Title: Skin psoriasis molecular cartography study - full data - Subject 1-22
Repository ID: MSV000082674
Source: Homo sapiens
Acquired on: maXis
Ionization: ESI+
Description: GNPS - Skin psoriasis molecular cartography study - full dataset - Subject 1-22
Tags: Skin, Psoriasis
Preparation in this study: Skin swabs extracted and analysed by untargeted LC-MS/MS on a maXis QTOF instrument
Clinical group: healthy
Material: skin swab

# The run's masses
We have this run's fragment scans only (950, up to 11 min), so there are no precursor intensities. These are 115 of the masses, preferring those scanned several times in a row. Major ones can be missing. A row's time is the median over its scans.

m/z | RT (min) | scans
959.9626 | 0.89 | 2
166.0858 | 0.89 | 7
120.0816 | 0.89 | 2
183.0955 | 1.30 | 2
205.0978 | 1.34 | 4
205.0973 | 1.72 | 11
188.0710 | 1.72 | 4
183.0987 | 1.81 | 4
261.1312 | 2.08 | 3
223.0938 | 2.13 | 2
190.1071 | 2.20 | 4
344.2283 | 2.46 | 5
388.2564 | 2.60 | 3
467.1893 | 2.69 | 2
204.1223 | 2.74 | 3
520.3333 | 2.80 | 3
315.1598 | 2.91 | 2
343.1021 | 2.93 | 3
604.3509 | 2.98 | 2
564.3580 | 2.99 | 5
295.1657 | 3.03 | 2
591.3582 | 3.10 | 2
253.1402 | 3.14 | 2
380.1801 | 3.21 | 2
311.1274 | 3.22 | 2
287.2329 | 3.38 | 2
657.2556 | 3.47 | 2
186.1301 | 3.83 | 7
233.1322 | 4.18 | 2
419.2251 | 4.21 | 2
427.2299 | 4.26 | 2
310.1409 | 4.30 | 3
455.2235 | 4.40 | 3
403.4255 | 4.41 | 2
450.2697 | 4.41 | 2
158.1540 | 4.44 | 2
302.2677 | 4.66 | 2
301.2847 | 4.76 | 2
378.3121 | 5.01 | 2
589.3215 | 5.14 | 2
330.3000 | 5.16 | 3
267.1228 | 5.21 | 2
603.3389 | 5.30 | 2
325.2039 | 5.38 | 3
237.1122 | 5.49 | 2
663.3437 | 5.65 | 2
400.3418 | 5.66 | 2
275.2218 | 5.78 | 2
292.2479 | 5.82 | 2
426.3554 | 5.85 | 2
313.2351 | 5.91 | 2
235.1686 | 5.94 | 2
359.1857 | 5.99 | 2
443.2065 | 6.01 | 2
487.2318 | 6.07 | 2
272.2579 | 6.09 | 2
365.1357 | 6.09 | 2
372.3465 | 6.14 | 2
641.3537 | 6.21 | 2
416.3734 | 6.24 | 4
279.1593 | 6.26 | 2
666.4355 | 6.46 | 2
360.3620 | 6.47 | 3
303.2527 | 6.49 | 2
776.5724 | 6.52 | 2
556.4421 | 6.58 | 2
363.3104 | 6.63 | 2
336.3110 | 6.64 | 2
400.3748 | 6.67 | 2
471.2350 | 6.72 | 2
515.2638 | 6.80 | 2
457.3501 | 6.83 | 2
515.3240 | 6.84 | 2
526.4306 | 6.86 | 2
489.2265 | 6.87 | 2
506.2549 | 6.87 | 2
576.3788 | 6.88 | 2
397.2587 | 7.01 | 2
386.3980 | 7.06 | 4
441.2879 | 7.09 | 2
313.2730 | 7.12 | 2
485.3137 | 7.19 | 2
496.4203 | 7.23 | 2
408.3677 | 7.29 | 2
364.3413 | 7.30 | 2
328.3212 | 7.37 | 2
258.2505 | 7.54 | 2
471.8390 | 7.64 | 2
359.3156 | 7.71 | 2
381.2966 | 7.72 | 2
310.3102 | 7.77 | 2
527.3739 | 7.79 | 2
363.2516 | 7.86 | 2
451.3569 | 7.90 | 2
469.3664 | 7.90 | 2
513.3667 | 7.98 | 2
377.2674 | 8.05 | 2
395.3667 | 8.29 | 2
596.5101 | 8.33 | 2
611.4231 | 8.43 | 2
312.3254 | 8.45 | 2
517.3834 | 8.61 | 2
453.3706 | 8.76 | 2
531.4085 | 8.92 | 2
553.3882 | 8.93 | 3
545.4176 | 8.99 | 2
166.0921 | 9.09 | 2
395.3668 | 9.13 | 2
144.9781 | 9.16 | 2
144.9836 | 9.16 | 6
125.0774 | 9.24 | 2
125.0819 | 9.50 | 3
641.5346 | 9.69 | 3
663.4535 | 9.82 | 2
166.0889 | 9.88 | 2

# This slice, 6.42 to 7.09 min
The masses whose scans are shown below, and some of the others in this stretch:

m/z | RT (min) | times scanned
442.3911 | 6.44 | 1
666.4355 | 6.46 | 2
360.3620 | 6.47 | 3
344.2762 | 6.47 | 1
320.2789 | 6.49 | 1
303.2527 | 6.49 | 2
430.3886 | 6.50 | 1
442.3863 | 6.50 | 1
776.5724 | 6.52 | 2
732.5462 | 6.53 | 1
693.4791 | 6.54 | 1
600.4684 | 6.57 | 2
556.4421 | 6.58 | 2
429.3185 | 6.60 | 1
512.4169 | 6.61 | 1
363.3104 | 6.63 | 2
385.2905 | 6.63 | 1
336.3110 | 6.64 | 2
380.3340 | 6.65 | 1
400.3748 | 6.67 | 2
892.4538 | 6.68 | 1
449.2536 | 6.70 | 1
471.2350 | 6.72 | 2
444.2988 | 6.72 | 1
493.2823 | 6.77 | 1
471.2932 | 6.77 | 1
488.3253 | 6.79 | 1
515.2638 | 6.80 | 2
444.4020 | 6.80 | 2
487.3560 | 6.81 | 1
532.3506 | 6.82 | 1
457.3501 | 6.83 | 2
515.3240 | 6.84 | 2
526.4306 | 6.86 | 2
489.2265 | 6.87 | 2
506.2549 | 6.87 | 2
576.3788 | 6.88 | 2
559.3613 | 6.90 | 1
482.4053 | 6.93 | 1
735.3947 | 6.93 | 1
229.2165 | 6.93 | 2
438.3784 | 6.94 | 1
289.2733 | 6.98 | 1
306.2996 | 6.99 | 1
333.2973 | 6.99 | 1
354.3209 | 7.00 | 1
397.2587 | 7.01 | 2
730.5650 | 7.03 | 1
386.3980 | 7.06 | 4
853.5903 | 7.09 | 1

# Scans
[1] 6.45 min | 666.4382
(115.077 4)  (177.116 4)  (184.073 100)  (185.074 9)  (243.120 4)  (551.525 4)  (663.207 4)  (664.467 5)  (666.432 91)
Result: Ion C33H65NO10P+, likely [M+H]+ of C33H64NO10P; structure open. This scan alone may not settle the call.
Peak assignments:
184.073 C5H15NO4P+
666.432 precursor

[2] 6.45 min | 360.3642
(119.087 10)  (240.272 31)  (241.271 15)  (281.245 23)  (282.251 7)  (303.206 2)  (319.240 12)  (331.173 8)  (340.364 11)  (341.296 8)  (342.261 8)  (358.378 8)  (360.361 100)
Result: Composition C25H46N+; not identified further. This scan alone may not settle the call.

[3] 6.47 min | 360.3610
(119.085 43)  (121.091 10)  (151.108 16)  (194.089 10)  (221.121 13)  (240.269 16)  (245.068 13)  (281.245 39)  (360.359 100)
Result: Best ion formula, uncertain: C25H46N+.

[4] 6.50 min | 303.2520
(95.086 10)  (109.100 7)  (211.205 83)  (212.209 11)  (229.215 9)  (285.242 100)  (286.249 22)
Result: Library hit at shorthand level: MG 14:0 | C17H34O4 | [M+H]+. The spectrum gives chain length, not branching or attachment site.
Peak assignments:
95.086 C7H11+
109.100 C8H13+
211.205 C14H27O+ (C3H8O3 lost)
229.215 C14H29O2+ (C3H6O2 lost)
285.242 C17H33O3+ (H2O lost)

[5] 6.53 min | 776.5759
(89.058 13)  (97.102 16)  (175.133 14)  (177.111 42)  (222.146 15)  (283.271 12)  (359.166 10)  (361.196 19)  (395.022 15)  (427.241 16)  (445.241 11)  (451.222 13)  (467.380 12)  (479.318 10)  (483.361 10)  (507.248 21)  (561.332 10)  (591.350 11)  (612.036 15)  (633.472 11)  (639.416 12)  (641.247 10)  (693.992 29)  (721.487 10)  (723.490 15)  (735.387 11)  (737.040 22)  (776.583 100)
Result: By mass alone: 97.102 C7H13+, 89.058 C4H9O2+. Often a marker: 89.058 (polyethylene glycol unit); isomers are possible.

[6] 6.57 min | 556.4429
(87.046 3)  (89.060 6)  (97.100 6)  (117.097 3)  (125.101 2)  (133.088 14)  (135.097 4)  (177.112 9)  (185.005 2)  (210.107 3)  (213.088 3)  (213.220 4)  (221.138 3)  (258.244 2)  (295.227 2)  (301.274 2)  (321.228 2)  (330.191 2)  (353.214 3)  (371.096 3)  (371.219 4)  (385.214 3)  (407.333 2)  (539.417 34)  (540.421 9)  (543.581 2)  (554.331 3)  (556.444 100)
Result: Best ion formula, uncertain: C28H62NO9+.
Peak assignments:
89.060 C4H9O2+
177.112 C8H17O4+
213.220 C14H29O+
221.138 C10H21O5+
258.244 C15H32NO2+
295.227 C18H31O3+
301.274 C18H37O3+
539.417 C28H59O9+ (NH3 lost)
556.444 precursor

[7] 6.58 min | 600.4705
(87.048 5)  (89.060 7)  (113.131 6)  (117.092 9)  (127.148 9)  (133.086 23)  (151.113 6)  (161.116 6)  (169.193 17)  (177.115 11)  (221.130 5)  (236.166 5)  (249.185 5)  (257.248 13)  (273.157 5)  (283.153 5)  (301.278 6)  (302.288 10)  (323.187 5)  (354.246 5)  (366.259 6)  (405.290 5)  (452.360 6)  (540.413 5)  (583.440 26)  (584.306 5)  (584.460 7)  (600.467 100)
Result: Composition C30H66NO10+; not identified further.
Peak assignments:
89.060 C4H9O2+
117.092 C6H13O2+
127.148 C9H19+
133.086 C6H13O3+
151.113 C10H15O+
161.116 C8H17O3+
177.115 C11H15NO+•
249.185 C16H25O2+
257.248 C16H33O2+
283.153 C15H23O5+
301.278 C21H35N+•
323.187 C18H27O5+
354.246 C16H36NO7+
452.360 C23H50NO7+ (C7H16O3 lost)
540.413 C27H58NO9+ (C3H8O lost)
583.440 C30H63O10+ (NH3 lost)
600.467 precursor

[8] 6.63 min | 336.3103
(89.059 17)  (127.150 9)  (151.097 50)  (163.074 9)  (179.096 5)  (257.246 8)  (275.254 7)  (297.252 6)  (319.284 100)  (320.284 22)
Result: [M+NH4]+ of C18H38O4; a weak lead is Triethylene Glycol Monododecyl Ether, CCCCCCCCCCCCOCCOCCOCCO or something close to it. Class: Organooxygen compounds.
Peak assignments:
151.097 C6H15O4+ (C12H27N lost)
257.246 C16H33O2+
319.284 C18H39O4+ (NH3 lost)

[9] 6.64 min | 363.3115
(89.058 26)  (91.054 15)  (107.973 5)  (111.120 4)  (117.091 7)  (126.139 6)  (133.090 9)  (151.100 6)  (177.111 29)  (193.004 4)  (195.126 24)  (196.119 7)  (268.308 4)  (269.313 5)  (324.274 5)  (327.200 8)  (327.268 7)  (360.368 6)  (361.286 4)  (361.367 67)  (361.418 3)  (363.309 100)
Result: Best ion formula, uncertain: C20H43O5+.

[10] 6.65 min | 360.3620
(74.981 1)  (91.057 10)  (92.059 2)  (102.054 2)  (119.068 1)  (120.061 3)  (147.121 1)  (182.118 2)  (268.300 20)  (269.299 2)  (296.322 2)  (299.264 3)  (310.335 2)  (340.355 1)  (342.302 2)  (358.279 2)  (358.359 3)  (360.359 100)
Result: [M]+ of C25H46N: Cetalkonium, CCCCCCCCCCCCCCCC[N+](C)(C)Cc1ccccc1, or an isomer much like it.

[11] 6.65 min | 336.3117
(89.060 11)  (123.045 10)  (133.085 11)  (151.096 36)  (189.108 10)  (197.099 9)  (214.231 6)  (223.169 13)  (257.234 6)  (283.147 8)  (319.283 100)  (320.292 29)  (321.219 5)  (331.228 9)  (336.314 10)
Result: [M+NH4]+ of C18H38O4; probably Triethylene Glycol Monododecyl Ether, CCCCCCCCCCCCOCCOCCOCCO or a near isomer. Class: Organooxygen compounds.
Peak assignments:
151.096 C6H15O4+ (C12H27N lost)
319.283 C18H39O4+ (NH3 lost)
336.314 precursor

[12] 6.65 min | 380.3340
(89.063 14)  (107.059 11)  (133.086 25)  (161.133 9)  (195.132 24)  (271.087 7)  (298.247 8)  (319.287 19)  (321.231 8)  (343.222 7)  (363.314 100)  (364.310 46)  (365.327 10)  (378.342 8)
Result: Best ion formula, uncertain: C20H46NO5+. This scan alone may not settle the call.

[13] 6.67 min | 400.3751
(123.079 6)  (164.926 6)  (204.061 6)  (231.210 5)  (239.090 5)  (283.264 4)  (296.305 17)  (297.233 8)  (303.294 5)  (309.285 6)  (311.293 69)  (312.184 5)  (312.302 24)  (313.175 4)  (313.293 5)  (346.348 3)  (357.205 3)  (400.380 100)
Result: Composition C24H50NO3+; not identified further. This scan alone may not settle the call.
Peak assignments:
283.264 C18H35O2+ (C6H15NO lost)
311.293 C20H39O2+ (C4H11NO lost)
346.348 C24H44N+ (3 H2O lost)
400.380 precursor
Possible structures for C24H50NO3 [M]+ (probability):
2-hydroxyethyl-dimethyl-(2-octadecanoyloxyethyl)azanium, CCCCCCCCCCCCCCCCCC(=O)OCC[N+](C)(C)CCO: 0.34
not listed: 0.66

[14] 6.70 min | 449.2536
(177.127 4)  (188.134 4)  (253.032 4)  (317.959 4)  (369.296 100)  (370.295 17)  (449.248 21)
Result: [M+Na]+ of C20H42O7S; a weak lead is 2-[2-(2-tetradecoxyethoxy)ethoxy]ethyl hydrogen sulfate, CCCCCCCCCCCCCCOCCOCCOCCOS(=O)(=O)O or something close to it.
Peak assignments:
177.127 C12H17O+
369.296 C20H42NaO4+ (SO3 lost)

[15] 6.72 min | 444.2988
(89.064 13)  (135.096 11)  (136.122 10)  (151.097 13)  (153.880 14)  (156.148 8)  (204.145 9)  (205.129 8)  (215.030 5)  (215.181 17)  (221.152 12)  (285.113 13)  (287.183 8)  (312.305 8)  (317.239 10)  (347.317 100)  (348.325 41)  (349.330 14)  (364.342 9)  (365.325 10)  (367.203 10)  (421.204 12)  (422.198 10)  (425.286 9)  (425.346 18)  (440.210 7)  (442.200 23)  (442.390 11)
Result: Elutes with scan 14, and together they fit one molecule, C20H42O7S, as [M+Na]+ there and [M+NH4]+ here. So this ion is probably C20H46NO7S+.

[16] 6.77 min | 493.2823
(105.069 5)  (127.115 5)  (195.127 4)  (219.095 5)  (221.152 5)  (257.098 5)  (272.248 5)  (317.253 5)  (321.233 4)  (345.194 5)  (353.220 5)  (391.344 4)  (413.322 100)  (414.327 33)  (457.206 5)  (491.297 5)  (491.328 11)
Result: Ion C22H46NaO8S+, likely [M+Na]+ of C22H46O8S; structure open. Class: Organic sulfuric acids and derivatives.
Peak assignments:
105.069 C8H9+
317.253 C18H37O2S+ (C4H9NaO6 lost)
413.322 C22H46NaO5+ (SO3 lost)
Possible structures for C22H46O8S [M+Na]+ (probability):
CCCCCCCCCCCCCCOCCOCCOCCOCCOS(=O)(=O)O: 0.51
not listed: 0.49

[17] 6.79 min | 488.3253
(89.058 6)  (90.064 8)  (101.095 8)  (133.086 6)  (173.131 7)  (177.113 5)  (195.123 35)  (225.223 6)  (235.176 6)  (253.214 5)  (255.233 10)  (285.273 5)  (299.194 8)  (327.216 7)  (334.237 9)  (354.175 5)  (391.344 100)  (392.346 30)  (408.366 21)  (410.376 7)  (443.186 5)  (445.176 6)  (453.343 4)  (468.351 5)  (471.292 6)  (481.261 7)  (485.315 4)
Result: Appears at about the same time as scan 16, and the two masses fit one molecule, C22H46O8S, as [M+Na]+ there and [M+NH4]+ here. [M+NH4]+ of C22H46O8S; a weak lead is CCCCCCCCCCCCCCOCCOCCOCCOCCOS(=O)(=O)O or something close to it. Class: Organic sulfuric acids and derivatives. This scan alone may not settle the call.
Peak assignments:
101.095 C6H13O+
133.086 C6H13O3+
173.131 C13H17+
177.113 C8H17O4+
195.123 C8H19O5+
225.223 C15H29O+
253.214 C16H29O2+
255.233 C16H31O2+
391.344 C22H47O5+ (H3NO3S lost)

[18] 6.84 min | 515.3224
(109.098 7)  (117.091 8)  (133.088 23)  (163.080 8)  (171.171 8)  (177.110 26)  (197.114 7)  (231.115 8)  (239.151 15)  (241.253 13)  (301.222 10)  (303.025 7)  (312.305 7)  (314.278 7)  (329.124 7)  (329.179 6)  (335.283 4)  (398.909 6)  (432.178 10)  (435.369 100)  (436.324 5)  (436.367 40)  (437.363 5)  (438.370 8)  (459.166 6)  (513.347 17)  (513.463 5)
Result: Best ion formula, uncertain: C24H51O9S+. This scan alone may not settle the call.

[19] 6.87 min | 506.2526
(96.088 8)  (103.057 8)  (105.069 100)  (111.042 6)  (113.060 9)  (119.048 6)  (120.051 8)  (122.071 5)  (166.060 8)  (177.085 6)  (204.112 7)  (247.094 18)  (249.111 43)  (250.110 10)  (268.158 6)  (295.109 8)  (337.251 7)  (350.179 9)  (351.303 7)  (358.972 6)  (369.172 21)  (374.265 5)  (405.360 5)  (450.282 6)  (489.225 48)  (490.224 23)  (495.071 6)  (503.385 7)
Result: Composition C30H36NO6+; not identified further.
Peak assignments:
105.069 C8H9+
113.060 C6H9O2+
119.048 C8H7O+
249.111 C14H17O4+
337.251 C24H33O+ (C6H3NO5 lost)
489.225 C30H33O6+ (NH3 lost)
490.224 C29H32NO6+ (CH4 lost)

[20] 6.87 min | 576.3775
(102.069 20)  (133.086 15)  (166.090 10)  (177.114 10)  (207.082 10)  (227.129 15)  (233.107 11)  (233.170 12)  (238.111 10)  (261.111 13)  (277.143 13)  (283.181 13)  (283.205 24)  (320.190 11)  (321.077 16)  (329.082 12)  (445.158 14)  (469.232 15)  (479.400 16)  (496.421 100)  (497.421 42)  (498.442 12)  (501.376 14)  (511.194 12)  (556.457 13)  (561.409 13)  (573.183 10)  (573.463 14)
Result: Best ion formula, uncertain: C26H58NO10S+. Another ion of the same compound would help confirm this.

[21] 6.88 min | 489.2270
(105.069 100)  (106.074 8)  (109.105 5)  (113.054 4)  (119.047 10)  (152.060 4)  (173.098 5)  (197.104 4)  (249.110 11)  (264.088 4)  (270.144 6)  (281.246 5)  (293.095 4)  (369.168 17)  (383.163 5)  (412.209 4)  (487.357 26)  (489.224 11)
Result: Best ion formula, uncertain: C30H33O6+. Another ion of the same compound would help confirm this.
Peak assignments:
105.069 C8H9+
249.110 C14H17O4+
369.168 C22H25O5+ (C8H8O lost)
383.163 C26H23O3+ (C4H10O3 lost)
489.224 precursor

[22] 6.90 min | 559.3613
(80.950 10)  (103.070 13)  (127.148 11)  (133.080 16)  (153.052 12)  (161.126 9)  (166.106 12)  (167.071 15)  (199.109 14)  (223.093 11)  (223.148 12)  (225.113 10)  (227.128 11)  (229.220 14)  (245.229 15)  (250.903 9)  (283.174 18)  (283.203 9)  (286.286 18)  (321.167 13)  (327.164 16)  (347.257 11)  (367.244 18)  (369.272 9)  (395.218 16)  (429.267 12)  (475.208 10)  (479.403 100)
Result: Neutral losses: SO3 to 479.403. By mass alone: 127.148 C9H19+.

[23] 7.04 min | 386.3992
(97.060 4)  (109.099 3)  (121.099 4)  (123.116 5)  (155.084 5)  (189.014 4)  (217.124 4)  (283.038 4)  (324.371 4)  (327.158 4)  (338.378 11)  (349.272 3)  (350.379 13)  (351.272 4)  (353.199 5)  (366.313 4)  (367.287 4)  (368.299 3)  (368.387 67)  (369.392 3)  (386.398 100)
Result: Composition C24H52NO2+; not identified further.
Peak assignments:
123.116 C9H15+
338.378 C23H48N+ (CH4O2 lost)
350.379 C24H48N+ (2 H2O lost)
368.387 C24H50NO+ (H2O lost)
386.398 precursor

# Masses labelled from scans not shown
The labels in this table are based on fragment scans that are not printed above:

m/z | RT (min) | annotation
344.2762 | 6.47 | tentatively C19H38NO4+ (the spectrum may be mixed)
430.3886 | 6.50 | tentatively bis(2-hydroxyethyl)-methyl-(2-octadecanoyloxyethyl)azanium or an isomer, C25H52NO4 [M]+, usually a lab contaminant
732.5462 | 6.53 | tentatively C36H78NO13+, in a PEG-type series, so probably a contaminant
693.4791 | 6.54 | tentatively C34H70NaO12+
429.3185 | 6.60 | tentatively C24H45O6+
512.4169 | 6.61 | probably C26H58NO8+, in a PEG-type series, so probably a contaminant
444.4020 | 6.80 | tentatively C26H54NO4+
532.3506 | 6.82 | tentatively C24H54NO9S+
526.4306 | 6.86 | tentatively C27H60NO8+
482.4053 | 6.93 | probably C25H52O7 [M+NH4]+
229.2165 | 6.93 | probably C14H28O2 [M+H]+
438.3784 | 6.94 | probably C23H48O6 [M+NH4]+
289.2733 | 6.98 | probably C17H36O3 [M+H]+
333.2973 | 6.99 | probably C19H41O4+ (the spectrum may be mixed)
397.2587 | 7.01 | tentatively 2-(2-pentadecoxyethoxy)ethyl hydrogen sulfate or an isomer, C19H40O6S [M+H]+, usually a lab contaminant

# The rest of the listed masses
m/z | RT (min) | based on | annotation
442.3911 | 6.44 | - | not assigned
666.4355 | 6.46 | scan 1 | probably C33H64NO10P [M+H]+
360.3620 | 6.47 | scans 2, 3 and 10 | likely Cetalkonium or an isomer, C25H46N [M]+, usually a lab contaminant
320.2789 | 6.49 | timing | probably [M+NH4]+ of the molecule that gives 303.2527 (putatively MG 14:0)
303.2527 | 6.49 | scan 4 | putatively MG 14:0, C17H34O4 [M+H]+
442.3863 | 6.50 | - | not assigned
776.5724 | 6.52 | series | likely a PEG-type polymer or detergent, one of a series 44.026 Da apart in neutral mass
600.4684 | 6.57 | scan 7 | C30H66NO10+, in a PEG-type series, so probably a contaminant
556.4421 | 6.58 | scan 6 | tentatively C28H62NO9+, in a PEG-type series, so probably a contaminant
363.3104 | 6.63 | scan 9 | tentatively C20H43O5+
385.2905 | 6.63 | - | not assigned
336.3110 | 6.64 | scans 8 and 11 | likely Triethylene Glycol Monododecyl Ether or an isomer, C18H38O4 [M+NH4]+, usually a lab contaminant
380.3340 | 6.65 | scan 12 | tentatively C20H46NO5+, in a PEG-type series, so probably a contaminant
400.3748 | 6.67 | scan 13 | probably C24H50NO3+
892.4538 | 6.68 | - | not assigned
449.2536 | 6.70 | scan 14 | tentatively 2-[2-(2-tetradecoxyethoxy)ethoxy]ethyl hydrogen sulfate or an isomer, C20H42O7S [M+Na]+, usually a lab contaminant
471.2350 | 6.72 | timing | probably [M+2Na-H]+ of the molecule that gives 449.2536 (C20H42O7S), usually a lab contaminant
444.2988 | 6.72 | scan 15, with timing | probably [M+NH4]+ of the molecule that gives 449.2536 (C20H42O7S), usually a lab contaminant
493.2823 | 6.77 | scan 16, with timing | probably [M+Na]+ of the molecule that gives 488.3253 (tentatively CCCCCCCCCCCCCCOCCOCCOCCOCCOS(=O)(=O)O or an isomer), usually a lab contaminant
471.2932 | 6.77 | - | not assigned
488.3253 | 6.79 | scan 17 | tentatively CCCCCCCCCCCCCCOCCOCCOCCOCCOS(=O)(=O)O or an isomer, C22H46O8S [M+NH4]+, usually a lab contaminant
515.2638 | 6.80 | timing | probably [M+2Na-H]+ of the molecule that gives 488.3253 (tentatively CCCCCCCCCCCCCCOCCOCCOCCOCCOS(=O)(=O)O or an isomer), usually a lab contaminant
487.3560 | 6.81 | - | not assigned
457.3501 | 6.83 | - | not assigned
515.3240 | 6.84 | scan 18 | tentatively C24H51O9S+
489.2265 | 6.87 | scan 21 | tentatively C30H33O6+
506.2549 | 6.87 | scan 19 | C30H36NO6+
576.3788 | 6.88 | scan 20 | tentatively C26H58NO10S+
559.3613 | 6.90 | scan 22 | not assigned
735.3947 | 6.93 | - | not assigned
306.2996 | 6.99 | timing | probably [M+NH4]+ of the molecule that gives 289.2733 (C17H36O3)
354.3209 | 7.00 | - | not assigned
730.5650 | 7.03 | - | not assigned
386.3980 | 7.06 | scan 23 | C24H52NO2+
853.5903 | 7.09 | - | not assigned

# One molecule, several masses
- At 6.49 min, 2 masses probably come from one molecule, putatively MG 14:0 (C17H34O4): 303.2527 [M+H]+ and 320.2789 [M+NH4]+.
- At 6.70 min, 3 masses probably come from one molecule, tentatively 2-[2-(2-tetradecoxyethoxy)ethoxy]ethyl hydrogen sulfate or an isomer (C20H42O7S), usually a lab contaminant: 449.2536 [M+Na]+, 444.2988 [M+NH4]+ and 471.2350 [M+2Na-H]+.
- At 6.79 min, 3 masses probably come from one molecule, tentatively CCCCCCCCCCCCCCOCCOCCOCCOCCOS(=O)(=O)O or an isomer (C22H46O8S), usually a lab contaminant: 488.3253 [M+NH4]+, 493.2823 [M+Na]+ and 515.2638 [M+2Na-H]+.
- At 6.98 min, 2 masses probably come from one molecule, C17H36O3: 289.2733 [M+H]+ and 306.2996 [M+NH4]+.